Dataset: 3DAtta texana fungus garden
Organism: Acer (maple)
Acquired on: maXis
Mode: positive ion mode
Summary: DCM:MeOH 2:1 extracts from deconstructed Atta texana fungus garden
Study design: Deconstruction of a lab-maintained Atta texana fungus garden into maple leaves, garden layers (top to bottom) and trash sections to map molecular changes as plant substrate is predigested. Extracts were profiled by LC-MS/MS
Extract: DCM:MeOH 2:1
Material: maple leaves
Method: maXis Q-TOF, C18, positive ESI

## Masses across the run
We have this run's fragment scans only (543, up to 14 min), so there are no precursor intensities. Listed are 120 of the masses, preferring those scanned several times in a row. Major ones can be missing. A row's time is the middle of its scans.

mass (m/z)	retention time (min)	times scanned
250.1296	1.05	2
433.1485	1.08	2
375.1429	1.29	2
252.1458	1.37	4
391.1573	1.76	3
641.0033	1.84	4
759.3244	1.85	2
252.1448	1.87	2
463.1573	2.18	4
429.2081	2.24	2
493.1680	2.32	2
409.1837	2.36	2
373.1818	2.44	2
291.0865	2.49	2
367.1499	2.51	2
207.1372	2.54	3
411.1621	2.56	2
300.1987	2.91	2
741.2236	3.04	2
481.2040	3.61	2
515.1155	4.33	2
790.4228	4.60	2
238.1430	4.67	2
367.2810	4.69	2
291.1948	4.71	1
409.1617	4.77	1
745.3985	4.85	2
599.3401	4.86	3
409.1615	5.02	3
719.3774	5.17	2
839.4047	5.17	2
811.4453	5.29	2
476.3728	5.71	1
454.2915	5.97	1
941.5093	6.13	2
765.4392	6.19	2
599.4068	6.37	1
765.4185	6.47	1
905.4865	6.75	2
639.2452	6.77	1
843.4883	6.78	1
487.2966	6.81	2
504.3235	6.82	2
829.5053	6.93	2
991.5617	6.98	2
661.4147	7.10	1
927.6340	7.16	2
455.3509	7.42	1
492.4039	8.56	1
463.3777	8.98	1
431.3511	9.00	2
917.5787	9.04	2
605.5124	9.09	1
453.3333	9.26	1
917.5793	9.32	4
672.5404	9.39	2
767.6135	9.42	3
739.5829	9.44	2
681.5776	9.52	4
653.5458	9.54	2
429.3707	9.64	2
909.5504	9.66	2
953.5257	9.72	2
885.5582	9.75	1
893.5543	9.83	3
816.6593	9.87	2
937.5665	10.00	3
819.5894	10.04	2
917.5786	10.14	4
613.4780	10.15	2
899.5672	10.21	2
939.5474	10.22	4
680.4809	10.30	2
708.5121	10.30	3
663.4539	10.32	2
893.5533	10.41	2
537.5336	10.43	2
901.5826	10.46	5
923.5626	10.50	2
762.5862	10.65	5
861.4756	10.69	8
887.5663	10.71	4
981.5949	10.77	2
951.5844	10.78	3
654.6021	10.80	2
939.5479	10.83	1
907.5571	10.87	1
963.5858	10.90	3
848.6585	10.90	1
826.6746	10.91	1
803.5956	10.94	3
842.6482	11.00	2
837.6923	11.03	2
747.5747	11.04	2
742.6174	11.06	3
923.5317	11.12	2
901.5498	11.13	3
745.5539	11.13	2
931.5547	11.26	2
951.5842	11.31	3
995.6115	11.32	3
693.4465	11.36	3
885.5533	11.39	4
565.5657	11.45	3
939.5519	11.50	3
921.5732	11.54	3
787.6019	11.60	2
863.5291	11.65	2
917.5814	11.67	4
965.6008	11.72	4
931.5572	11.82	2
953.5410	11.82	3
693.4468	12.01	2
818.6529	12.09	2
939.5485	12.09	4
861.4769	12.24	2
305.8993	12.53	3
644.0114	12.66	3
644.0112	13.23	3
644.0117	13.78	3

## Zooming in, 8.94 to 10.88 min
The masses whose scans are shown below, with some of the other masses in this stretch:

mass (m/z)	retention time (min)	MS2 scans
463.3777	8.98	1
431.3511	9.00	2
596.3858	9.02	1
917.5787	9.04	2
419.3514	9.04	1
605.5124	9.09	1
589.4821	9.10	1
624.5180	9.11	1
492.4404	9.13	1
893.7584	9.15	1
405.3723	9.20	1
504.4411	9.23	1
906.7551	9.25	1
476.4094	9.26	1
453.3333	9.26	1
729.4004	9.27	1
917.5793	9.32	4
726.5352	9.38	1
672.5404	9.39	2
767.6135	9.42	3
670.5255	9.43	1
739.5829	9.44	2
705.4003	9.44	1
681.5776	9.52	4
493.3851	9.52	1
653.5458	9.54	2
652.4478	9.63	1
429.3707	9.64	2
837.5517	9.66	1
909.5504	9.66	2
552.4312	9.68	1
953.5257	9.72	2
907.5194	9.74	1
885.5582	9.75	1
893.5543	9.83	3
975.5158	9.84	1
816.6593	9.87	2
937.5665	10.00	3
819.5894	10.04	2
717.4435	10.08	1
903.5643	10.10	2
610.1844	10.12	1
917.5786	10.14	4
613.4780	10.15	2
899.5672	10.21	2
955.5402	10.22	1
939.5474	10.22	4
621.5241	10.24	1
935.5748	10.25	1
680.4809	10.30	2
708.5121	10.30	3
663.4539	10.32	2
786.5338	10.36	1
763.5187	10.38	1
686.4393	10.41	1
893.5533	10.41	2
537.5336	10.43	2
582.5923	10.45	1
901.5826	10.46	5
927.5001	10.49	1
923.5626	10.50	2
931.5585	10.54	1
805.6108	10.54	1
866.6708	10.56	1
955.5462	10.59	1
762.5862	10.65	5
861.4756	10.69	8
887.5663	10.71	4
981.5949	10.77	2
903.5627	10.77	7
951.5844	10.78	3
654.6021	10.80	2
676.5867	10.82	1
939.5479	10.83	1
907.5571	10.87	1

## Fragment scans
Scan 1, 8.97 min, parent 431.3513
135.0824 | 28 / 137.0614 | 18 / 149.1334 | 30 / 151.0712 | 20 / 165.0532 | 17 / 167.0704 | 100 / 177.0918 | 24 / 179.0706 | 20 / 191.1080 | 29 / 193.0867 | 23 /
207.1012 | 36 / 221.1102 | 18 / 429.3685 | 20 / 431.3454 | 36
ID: Ion formula C28H47O3+; adduct and structure open.

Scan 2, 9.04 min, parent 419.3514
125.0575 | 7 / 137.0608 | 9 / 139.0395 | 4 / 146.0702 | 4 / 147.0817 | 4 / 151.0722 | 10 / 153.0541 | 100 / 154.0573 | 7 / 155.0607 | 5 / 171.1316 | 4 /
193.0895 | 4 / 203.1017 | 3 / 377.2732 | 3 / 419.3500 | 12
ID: Likely formula C27H46O3 ([M+H]+, ion C27H47O3+). Confidence 0.84.
Annotated peaks: 419.3500 = C27H47O3+ (precursor) | 153.0541 = C8H9O3+

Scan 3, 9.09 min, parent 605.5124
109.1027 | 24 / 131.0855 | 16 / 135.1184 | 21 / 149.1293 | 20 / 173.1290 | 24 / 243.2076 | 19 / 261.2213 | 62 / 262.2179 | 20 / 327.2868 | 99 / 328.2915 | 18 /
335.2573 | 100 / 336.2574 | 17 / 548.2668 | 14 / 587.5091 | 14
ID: Likely formula C38H68O5 ([M+H]+, ion C38H69O5+). Confidence 0.93. Class: Glycerolipids.
Annotated peaks: 335.2573 = C21H35O3+ | 327.2868 = C20H39O3+ | 261.2213 = C18H29O+ | 131.0855 = C10H11+

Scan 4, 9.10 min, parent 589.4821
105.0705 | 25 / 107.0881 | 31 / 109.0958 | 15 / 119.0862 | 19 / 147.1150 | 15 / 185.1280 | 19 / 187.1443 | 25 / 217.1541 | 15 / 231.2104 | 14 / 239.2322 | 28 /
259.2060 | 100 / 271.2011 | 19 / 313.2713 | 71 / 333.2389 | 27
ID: Ion formula C37H65O5+; adduct and structure open. Some main peaks are unassigned, so the spectrum may be mixed.

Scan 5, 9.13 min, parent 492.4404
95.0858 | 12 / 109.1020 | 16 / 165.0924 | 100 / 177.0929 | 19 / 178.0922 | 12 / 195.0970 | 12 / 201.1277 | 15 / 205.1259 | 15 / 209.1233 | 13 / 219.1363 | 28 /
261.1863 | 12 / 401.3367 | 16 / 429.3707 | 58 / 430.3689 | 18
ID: Ion formula probably C31H58NO3+.

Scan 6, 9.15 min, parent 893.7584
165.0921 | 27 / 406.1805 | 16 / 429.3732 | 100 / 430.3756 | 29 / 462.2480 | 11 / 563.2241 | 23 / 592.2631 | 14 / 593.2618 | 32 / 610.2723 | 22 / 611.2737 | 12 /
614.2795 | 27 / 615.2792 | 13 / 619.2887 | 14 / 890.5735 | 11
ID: Ion formula probably C58H101O6+. Some main peaks are unassigned, so the spectrum may be mixed.

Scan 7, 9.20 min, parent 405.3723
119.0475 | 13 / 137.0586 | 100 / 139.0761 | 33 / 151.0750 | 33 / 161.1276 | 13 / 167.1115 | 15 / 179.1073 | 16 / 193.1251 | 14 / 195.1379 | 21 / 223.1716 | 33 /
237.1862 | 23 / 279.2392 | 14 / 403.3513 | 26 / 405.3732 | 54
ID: Ion formula probably C27H49O2+. Confidence 0.61.
Annotated peaks: 405.3732 = C27H49O2+ (precursor) | 195.1379 = C12H19O2+ | 179.1073 = C11H15O2+ | 151.0750 = C9H11O2+ | 139.0761 = C8H11O2+ | 137.0586 = C8H9O2+

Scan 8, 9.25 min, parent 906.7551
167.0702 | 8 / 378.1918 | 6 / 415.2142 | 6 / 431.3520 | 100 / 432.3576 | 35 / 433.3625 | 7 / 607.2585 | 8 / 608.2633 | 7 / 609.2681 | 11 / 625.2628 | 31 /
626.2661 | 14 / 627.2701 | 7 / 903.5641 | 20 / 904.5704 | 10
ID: Ion formula probably C58H100NO6+. Confidence 0.89.
Annotated peaks: 431.3520 = C28H47O3+ | 378.1918 = C20H28NO6+ | 167.0702 = C9H11O3+

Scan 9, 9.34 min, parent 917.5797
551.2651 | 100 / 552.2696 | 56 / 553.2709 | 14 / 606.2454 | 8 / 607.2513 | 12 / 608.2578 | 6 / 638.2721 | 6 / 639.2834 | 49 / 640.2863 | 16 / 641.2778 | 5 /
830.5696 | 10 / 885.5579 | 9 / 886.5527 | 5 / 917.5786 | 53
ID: Ion formula probably C56H77N4O7+. Confidence 0.68.
Chance of each structure for C56H76N4O7 [M+H]+: C=Cc1c(C)c2cc3nc(c4c5nc(cc6[nH]c(cc1[nH]2)c(C)c6CC)C(C)=C5C(=O)OC4(OC)C(=O)OC)C(CCC(=O)OCC=C(C)CCCC(C)CCCC(C)CCCC(C)C)C3C: 0.16 | C=Cc1c2[nH]c(c1C)C=C1N=C(C(=C(O)C(=O)OC)C3=NC(=CC4=NC(=C2)C(C)=C4CC)C(C)=C3C(=O)OC)C(CCC(=O)OCC=C(C)CCCC(C)CCCC(C)CCCC(C)C)C1C: 0.06 | something else: 0.78
Annotated peaks: 917.5786 = C56H77N4O7+ (precursor) | 639.2834 = C36H39N4O7+ | 607.2513 = C35H35N4O6+ | 606.2454 = C37H36NO7+ | 552.2696 = C30H38N3O7+ | 551.2651 = C33H35N4O4+

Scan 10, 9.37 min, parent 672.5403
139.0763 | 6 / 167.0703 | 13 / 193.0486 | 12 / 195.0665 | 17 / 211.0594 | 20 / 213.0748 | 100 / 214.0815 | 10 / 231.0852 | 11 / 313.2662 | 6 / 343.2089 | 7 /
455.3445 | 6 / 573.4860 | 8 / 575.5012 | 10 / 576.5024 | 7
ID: Ion formula probably C38H74NO8+. Confidence 0.63.
Annotated peaks: 575.5012 = C37H67O4+ | 573.4860 = C37H65O4+ | 343.2089 = C18H31O6+ | 231.0852 = C10H15O6+ | 213.0748 = C10H13O5+ | 211.0594 = C10H11O5+ | 195.0665 = C13H9NO+• | 193.0486 = C10H9O4+ | 167.0703 = C9H11O3+

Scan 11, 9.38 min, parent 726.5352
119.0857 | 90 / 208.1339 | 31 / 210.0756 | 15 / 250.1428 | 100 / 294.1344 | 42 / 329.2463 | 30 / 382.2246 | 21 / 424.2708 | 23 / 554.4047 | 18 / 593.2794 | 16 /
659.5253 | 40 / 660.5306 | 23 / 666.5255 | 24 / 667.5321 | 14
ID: Small ions: 119.0857 C9H11+.

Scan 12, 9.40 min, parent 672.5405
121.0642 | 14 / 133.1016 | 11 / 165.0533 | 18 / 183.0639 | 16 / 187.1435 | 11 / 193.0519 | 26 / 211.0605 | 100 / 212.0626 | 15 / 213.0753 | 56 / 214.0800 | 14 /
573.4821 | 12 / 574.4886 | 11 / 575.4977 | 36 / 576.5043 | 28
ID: Small ions: 133.1016 C10H13+.

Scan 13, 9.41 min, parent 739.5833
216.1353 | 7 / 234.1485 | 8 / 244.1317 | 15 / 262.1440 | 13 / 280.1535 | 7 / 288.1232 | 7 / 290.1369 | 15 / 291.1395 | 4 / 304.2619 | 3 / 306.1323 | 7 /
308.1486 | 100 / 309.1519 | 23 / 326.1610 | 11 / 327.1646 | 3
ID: Ranked ion formulas (unconfirmed): C42H79N2O8+ 0.31.

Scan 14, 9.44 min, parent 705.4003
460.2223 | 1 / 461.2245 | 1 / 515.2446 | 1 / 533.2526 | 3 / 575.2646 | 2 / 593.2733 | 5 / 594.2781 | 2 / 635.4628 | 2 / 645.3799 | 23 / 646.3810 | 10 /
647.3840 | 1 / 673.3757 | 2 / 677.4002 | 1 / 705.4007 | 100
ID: Likely formula C43H52N4O5 ([M+H]+, ion C43H53N4O5+). Confidence 0.84.
Annotated peaks: 705.4007 = C43H53N4O5+ (precursor) | 673.3757 = C42H49N4O4+ | 645.3799 = C41H49N4O3+ | 593.2733 = C35H37N4O5+ | 575.2646 = C35H35N4O4+ | 533.2526 = C33H33N4O3+ | 515.2446 = C33H31N4O2+ | 461.2245 = C31H29N2O2+ | 460.2223 = C27H30N3O4+

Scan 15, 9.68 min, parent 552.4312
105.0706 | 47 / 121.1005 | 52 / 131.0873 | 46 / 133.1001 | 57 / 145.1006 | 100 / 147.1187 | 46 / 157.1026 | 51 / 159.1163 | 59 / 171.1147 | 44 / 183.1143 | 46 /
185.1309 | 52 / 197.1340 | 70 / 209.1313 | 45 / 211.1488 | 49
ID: Small ions: 159.1163 C12H15+, 145.1006 C11H13+, 121.1005 C9H13+, 105.0706 C8H9+.

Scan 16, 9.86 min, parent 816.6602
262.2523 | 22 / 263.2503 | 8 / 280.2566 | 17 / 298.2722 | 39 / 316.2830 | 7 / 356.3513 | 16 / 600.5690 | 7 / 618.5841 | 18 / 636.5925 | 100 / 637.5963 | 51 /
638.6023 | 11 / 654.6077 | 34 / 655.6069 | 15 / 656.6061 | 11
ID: Likely formula C46H89NO10 ([M+H]+, ion C46H90NO10+). A better scan would help confirm this. Confidence 0.80.
Annotated peaks: 656.6061 = C44H80O3+• | 636.5925 = C40H78NO4+ | 618.5841 = C40H76NO3+ | 356.3513 = C22H46NO2+ | 316.2830 = C18H38NO3+ | 298.2722 = C18H36NO2+ | 262.2523 = C18H32N+

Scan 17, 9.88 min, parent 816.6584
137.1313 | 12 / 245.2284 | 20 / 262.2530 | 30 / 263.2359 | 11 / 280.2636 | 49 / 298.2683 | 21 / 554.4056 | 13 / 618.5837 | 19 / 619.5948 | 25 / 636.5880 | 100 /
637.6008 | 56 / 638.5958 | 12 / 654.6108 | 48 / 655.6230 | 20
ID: Likely formula C46H89NO10 ([M+H]+, ion C46H90NO10+). Confidence 0.86.
Annotated peaks: 655.6230 = C41H83O5+ | 638.5958 = C44H78O2+• | 636.5880 = C40H78NO4+ | 618.5837 = C40H76NO3+ | 280.2636 = C18H34NO+ | 263.2359 = C18H31O+ | 262.2530 = C18H32N+ | 137.1313 = C10H17+

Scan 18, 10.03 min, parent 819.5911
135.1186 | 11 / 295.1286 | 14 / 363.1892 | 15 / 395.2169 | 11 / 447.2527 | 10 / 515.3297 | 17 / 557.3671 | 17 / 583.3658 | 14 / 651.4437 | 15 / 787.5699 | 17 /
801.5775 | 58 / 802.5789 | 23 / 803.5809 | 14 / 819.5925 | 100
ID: Mass differences fit H2O to 801.5775.

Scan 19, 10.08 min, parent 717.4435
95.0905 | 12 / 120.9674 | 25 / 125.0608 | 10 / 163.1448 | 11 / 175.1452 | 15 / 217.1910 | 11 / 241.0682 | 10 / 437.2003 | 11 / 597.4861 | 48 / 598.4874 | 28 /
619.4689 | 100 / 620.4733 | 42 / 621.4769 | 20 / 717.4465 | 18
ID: Likely formula C39H67O8P ([M+Na]+, ion C39H67NaO8P+). Confidence 0.75. Class: Glycerophospholipids.
Annotated peaks: 717.4465 = C39H67NaO8P+ (precursor) | 619.4689 = C39H64NaO4+ | 597.4861 = C37H66NaO4+ | 120.9674 = C2H2O4P+

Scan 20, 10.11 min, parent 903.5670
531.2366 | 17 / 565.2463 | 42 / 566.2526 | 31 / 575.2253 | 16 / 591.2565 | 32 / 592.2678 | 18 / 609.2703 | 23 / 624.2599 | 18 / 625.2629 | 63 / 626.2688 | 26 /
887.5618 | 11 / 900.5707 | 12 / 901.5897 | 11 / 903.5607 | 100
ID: Unassigned.

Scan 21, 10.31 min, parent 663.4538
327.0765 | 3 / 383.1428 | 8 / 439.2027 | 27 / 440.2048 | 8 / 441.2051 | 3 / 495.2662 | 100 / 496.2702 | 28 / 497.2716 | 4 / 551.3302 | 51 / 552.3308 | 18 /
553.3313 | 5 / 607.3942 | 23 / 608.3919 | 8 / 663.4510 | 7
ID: Putatively Tris(2,4-di-tert-butylphenyl)phosphate (C42H63O4P, [M+H]+): CC(C)(C)c1ccc(OP(=O)(Oc2ccc(C(C)(C)C)cc2C(C)(C)C)Oc2ccc(C(C)(C)C)cc2C(C)(C)C)c(C(C)(C)C)c1.
Annotated peaks: 663.4510 = C42H64O4P+ (precursor) | 551.3302 = C34H48O4P+ | 495.2662 = C30H40O4P+ | 439.2027 = C26H32O4P+ | 327.0765 = C18H16O4P+

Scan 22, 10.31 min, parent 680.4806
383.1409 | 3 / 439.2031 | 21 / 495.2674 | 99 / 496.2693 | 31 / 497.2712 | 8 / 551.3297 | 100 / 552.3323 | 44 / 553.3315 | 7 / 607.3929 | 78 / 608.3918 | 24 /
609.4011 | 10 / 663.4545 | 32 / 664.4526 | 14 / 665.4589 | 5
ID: Comes out with scan 21, and the two masses fit one molecule, C42H63O4P, as [M+H]+ there and [M+NH4]+ here. Likely Tris(2,4-di-tert-butylphenyl)phosphate, CC(C)(C)c1ccc(OP(=O)(Oc2ccc(C(C)(C)C)cc2C(C)(C)C)Oc2ccc(C(C)(C)C)cc2C(C)(C)C)c(C(C)(C)C)c1 (C42H63O4P, [M+NH4]+). Confidence 0.80. Class: Organic phosphoric acids and derivatives.
Chance of each structure for C42H63O4P [M+NH4]+: Tris(2,4-di-tert-butylphenyl)phosphate, CC(C)(C)c1ccc(OP(=O)(Oc2ccc(C(C)(C)C)cc2C(C)(C)C)Oc2ccc(C(C)(C)C)cc2C(C)(C)C)c(C(C)(C)C)c1: 0.80 | something else: 0.20
Annotated peaks: 663.4545 = C42H64O4P+ | 607.3929 = C38H56O4P+ | 551.3297 = C34H48O4P+ | 495.2674 = C30H40O4P+ | 439.2031 = C26H32O4P+

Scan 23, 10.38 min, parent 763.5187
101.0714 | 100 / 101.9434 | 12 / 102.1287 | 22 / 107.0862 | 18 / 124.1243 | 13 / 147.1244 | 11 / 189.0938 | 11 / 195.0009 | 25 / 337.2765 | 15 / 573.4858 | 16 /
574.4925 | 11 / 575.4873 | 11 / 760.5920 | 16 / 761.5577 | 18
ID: Small ions: 147.1244 C5H15N4O+, 107.0862 C8H11+, 101.0714 C4H9N2O+.

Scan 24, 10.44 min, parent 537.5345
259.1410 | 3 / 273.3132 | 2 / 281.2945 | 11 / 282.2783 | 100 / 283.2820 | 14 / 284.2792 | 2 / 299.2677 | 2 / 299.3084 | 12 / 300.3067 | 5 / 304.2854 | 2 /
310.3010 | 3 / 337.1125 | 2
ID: Likely formula C34H68N2O2 ([M+H]+, ion C34H69N2O2+). A better scan would help confirm this. Confidence 0.93.
Chance of each structure for C34H68N2O2 [M+H]+: N-[2-(hexadecanoylamino)ethyl]hexadecanamide, CCCCCCCCCCCCCCCC(=O)NCCNC(=O)CCCCCCCCCCCCCCC: 0.45 | something else: 0.55
Annotated peaks: 282.2783 = C18H36NO+ | 281.2945 = C18H37N2+

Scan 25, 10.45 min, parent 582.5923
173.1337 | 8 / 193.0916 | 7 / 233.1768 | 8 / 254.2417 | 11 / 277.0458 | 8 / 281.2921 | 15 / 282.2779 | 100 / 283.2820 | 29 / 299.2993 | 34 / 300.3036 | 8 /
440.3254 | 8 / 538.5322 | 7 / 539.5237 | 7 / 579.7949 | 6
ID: Tentatively N-[2-(hexadecanoylamino)ethyl]octadecanamide, CCCCCCCCCCCCCCCCCC(=O)NCCNC(=O)CCCCCCCCCCCCCCC or a related isomer (C36H72N2O2, [M+NH4]+). A better scan would help confirm this. Confidence 0.66.
Annotated peaks: 538.5322 = C33H68N3O2+ | 282.2779 = C18H36NO+

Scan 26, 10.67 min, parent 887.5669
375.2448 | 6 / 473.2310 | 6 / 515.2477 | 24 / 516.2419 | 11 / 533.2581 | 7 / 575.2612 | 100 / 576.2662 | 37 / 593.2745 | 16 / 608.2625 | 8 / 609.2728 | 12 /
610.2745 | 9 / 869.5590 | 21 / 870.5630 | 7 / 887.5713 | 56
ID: Ion formula probably C55H75N4O6+. This spectrum alone may not be enough to confirm it. Confidence 0.61.
Annotated peaks: 869.5590 = C55H73N4O5+ | 609.2728 = C35H37N4O6+ | 593.2745 = C35H37N4O5+ | 575.2612 = C35H35N4O4+ | 516.2419 = C34H32N2O3+• | 515.2477 = C35H33NO3+• | 375.2448 = C25H31N2O+

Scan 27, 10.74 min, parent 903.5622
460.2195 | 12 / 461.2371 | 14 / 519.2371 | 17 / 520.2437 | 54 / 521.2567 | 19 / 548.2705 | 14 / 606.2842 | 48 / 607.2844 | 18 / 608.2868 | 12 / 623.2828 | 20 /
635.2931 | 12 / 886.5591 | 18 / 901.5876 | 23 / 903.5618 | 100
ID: Ion formula probably C55H75N4O7+. This spectrum alone may not be enough to confirm it. Confidence 0.70.
Annotated peaks: 903.5618 = C55H75N4O7+ (precursor) | 886.5591 = C55H74N4O6+• | 623.2828 = C36H39N4O6+ | 606.2842 = C38H40NO6+ | 521.2567 = C32H33N4O3+ | 520.2437 = C29H34N3O6+ | 461.2371 = C23H33N4O6+

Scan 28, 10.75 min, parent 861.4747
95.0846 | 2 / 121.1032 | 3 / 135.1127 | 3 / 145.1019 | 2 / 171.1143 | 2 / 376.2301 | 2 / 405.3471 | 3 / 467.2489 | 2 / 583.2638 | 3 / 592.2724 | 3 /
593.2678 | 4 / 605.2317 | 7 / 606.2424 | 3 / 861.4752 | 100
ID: Small ions: 145.1019 C11H13+, 95.0846 C7H11+.

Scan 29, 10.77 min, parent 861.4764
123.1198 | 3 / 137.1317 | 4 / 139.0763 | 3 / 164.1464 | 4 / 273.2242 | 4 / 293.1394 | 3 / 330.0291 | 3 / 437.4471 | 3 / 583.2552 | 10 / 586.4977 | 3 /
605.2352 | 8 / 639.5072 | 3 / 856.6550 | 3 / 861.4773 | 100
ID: Small ions: 137.1317 C10H17+.

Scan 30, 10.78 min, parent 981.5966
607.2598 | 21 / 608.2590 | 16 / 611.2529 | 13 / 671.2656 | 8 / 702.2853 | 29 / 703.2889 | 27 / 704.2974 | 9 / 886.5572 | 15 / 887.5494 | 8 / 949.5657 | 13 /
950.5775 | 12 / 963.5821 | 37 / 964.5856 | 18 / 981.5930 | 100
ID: Mass differences fit H2O to 963.5821, CH4O to 949.5657.

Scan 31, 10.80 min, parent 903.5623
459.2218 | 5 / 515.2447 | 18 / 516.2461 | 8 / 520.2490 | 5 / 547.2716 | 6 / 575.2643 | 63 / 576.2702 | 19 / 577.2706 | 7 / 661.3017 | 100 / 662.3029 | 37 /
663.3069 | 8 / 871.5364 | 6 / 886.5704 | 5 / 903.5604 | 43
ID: Ion formula probably C55H75N4O7+. This spectrum alone may not be enough to confirm it. Confidence 0.62.
Annotated peaks: 903.5604 = C55H75N4O7+ (precursor) | 871.5364 = C54H71N4O6+ | 661.3017 = C39H41N4O6+ | 575.2643 = C35H35N4O4+ | 520.2490 = C34H34NO4+ | 459.2218 = C23H31N4O6+

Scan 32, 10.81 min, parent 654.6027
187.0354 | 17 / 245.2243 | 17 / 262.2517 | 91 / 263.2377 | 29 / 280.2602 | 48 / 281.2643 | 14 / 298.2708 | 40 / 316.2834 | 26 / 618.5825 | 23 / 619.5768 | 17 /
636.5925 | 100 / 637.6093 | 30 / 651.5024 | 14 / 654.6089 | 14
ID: Likely formula C40H79NO5 ([M+H]+, ion C40H80NO5+). A better scan would help confirm this. Confidence 0.75.
Annotated peaks: 654.6089 = C40H80NO5+ (precursor) | 636.5925 = C40H78NO4+ | 618.5825 = C40H76NO3+ | 316.2834 = C18H38NO3+ | 263.2377 = C18H31O+ | 262.2517 = C18H32N+

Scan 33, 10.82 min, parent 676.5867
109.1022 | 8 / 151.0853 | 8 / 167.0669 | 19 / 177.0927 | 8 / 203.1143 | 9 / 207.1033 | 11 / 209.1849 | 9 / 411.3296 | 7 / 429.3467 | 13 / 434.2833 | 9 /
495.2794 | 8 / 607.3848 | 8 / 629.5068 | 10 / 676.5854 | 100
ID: Appears at about the same time as scan 32, and the two masses fit one molecule, C40H79NO5, as [M+H]+ there and [M+Na]+ here. So this ion is probably C40H79NNaO5+.

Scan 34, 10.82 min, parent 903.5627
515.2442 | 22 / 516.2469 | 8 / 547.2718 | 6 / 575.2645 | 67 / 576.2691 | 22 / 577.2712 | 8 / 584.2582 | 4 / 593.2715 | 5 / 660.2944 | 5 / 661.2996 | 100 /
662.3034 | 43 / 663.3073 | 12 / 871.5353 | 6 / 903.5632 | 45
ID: Ion formula probably C55H75N4O7+. This spectrum alone may not be enough to confirm it. Confidence 0.66.
Annotated peaks: 903.5632 = C55H75N4O7+ (precursor) | 871.5353 = C54H71N4O6+ | 661.2996 = C39H41N4O6+ | 660.2944 = C41H42NO7+ | 593.2715 = C35H37N4O5+ | 575.2645 = C35H35N4O4+

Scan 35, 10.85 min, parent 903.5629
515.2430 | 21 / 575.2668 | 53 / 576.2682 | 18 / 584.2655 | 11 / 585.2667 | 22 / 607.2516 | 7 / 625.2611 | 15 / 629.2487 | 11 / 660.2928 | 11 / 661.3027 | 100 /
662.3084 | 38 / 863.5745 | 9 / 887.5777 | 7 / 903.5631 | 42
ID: Ion formula probably C55H75N4O7+. This spectrum alone may not be enough to confirm it. Confidence 0.70.
Annotated peaks: 903.5631 = C55H75N4O7+ (precursor) | 661.3027 = C39H41N4O6+ | 660.2928 = C41H42NO7+ | 625.2611 = C35H37N4O7+ | 607.2516 = C35H35N4O6+ | 585.2667 = C33H37N4O6+ | 584.2655 = C35H38NO7+ | 575.2668 = C35H35N4O4+

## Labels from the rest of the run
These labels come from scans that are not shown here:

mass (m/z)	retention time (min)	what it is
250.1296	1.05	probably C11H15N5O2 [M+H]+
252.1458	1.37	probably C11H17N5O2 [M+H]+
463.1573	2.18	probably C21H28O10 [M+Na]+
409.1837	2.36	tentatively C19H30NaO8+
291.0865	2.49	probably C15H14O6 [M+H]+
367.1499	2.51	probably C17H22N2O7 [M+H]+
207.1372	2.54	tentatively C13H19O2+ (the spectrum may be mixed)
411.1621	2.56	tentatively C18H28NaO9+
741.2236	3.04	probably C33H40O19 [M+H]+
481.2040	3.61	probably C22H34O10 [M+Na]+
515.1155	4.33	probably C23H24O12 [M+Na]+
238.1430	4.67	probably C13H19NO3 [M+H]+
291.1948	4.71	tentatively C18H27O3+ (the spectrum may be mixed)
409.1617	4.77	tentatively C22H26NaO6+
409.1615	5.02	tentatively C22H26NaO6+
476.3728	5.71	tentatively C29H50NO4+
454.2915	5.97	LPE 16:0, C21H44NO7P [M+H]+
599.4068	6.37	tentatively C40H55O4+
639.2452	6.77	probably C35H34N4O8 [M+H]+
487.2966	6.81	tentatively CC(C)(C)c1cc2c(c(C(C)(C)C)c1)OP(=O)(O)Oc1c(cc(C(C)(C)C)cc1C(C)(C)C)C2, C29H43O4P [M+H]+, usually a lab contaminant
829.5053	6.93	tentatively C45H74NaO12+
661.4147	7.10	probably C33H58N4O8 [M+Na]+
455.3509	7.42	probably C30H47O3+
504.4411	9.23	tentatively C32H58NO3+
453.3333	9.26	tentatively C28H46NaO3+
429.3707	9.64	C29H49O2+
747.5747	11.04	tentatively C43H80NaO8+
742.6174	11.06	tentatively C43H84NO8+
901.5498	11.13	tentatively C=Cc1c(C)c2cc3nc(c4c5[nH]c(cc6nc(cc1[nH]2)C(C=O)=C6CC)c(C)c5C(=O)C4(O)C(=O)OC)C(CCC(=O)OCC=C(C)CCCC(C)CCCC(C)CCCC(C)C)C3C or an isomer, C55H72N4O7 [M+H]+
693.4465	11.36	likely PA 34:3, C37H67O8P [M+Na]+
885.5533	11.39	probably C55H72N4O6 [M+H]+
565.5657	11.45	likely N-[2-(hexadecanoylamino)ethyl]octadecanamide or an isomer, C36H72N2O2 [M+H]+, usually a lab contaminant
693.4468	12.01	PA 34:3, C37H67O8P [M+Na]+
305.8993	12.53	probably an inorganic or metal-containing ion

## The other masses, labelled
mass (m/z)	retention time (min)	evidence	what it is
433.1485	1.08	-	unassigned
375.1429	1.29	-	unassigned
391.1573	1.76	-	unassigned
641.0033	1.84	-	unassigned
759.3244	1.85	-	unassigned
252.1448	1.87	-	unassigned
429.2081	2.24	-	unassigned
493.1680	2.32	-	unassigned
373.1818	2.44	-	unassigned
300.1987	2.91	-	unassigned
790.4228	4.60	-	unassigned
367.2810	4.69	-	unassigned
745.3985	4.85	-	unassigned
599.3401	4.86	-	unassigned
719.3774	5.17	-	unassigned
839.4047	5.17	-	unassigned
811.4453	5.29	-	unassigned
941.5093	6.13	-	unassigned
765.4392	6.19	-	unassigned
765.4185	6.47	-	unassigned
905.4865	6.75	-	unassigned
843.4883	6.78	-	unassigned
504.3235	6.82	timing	probably [M+NH4]+ of the molecule that gives 487.2966 (C29H43O4P), usually a lab contaminant
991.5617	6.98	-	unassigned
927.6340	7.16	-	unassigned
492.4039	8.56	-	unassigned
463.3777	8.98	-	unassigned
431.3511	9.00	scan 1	probably C28H47O3+
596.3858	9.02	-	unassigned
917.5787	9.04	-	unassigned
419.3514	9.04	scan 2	probably C27H46O3 [M+H]+
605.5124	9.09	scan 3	probably C38H68O5 [M+H]+
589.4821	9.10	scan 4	probably C37H65O5+ (the spectrum may be mixed)
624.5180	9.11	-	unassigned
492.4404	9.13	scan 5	tentatively C31H58NO3+
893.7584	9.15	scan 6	tentatively C58H101O6+ (the spectrum may be mixed)
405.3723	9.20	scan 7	tentatively C27H49O2+
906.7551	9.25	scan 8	tentatively C58H100NO6+
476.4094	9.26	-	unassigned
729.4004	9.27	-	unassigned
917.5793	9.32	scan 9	tentatively C56H77N4O7+
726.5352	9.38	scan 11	unassigned
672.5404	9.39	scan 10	tentatively C38H74NO8+
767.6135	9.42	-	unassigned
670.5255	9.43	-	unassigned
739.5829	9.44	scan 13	unassigned
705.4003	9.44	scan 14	probably C43H52N4O5 [M+H]+
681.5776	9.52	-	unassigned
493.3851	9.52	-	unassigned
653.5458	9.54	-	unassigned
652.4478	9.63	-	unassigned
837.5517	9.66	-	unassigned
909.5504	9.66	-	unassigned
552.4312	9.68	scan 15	unassigned
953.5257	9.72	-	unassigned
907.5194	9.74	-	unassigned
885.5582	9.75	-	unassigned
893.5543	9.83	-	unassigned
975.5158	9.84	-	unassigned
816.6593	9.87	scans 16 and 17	probably C46H89NO10 [M+H]+
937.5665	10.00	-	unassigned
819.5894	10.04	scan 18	unassigned
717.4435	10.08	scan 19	probably C39H67O8P [M+Na]+
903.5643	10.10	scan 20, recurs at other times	unassigned (perhaps background, or a peak's tail)
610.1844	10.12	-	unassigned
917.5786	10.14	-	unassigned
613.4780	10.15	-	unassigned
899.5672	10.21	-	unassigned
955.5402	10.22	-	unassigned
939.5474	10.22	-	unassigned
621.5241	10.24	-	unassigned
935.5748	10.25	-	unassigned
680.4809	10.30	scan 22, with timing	probably [M+NH4]+ of the molecule that gives 663.4539 (putatively Tris(2,4-di-tert-butylphenyl)phosphate), usually a lab contaminant
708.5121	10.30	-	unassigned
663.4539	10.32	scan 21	putatively Tris(2,4-di-tert-butylphenyl)phosphate, C42H63O4P [M+H]+, usually a lab contaminant
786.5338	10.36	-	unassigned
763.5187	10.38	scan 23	unassigned
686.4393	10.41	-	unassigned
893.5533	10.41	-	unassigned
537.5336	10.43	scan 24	probably C34H68N2O2 [M+H]+
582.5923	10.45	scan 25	tentatively N-[2-(hexadecanoylamino)ethyl]octadecanamide or an isomer, C36H72N2O2 [M+NH4]+, usually a lab contaminant
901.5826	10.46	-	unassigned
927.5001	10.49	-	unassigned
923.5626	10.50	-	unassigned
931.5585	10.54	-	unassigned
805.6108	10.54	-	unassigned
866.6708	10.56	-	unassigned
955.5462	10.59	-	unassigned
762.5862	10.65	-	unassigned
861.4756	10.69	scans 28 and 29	unassigned
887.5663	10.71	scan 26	tentatively C55H75N4O6+
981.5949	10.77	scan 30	unassigned
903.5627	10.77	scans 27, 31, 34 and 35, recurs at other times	tentatively C55H75N4O7+ (perhaps background, or a peak's tail)
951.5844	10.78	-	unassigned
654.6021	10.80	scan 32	probably C40H79NO5 [M+H]+
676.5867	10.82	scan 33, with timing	probably [M+Na]+ of the molecule that gives 654.6021 (C40H79NO5)
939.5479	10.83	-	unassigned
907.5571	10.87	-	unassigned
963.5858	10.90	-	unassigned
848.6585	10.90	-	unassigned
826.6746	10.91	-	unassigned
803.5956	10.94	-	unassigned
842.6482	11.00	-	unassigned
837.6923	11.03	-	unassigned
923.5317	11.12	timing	probably [M+Na]+ of the molecule that gives 901.5498 (C55H72N4O7)
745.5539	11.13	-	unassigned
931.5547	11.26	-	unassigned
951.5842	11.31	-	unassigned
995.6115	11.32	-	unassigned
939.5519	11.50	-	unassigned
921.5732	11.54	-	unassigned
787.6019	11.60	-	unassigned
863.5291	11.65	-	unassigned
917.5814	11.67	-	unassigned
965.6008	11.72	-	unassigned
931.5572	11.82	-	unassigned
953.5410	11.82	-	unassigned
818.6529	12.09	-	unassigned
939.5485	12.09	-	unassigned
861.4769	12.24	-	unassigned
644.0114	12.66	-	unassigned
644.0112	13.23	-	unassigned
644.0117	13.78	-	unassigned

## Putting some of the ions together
- At 6.81 min, 2 masses probably come from one molecule, tentatively CC(C)(C)c1cc2c(c(C(C)(C)C)c1)OP(=O)(O)Oc1c(cc(C(C)(C)C)cc1C(C)(C)C)C2 (C29H43O4P), usually a lab contaminant: 487.2966 [M+H]+ and 504.3235 [M+NH4]+.
- At 10.32 min, 2 masses probably come from one molecule, putatively Tris(2,4-di-tert-butylphenyl)phosphate (C42H63O4P), usually a lab contaminant: 663.4539 [M+H]+ and 680.4809 [M+NH4]+.
- At 10.80 min, 2 masses probably come from one molecule, C40H79NO5: 654.6021 [M+H]+ and 676.5867 [M+Na]+.
- At 11.13 min, 2 masses probably come from one molecule, tentatively C=Cc1c(C)c2cc3nc(c4c5[nH]c(cc6nc(cc1[nH]2)C(C=O)=C6CC)c(C)c5C(=O)C4(O)C(=O)OC)C(CCC(=O)OCC=C(C)CCCC(C)CCCC(C)CCCC(C)C)C3C or an isomer (C55H72N4O7): 901.5498 [M+H]+ and 923.5317 [M+Na]+.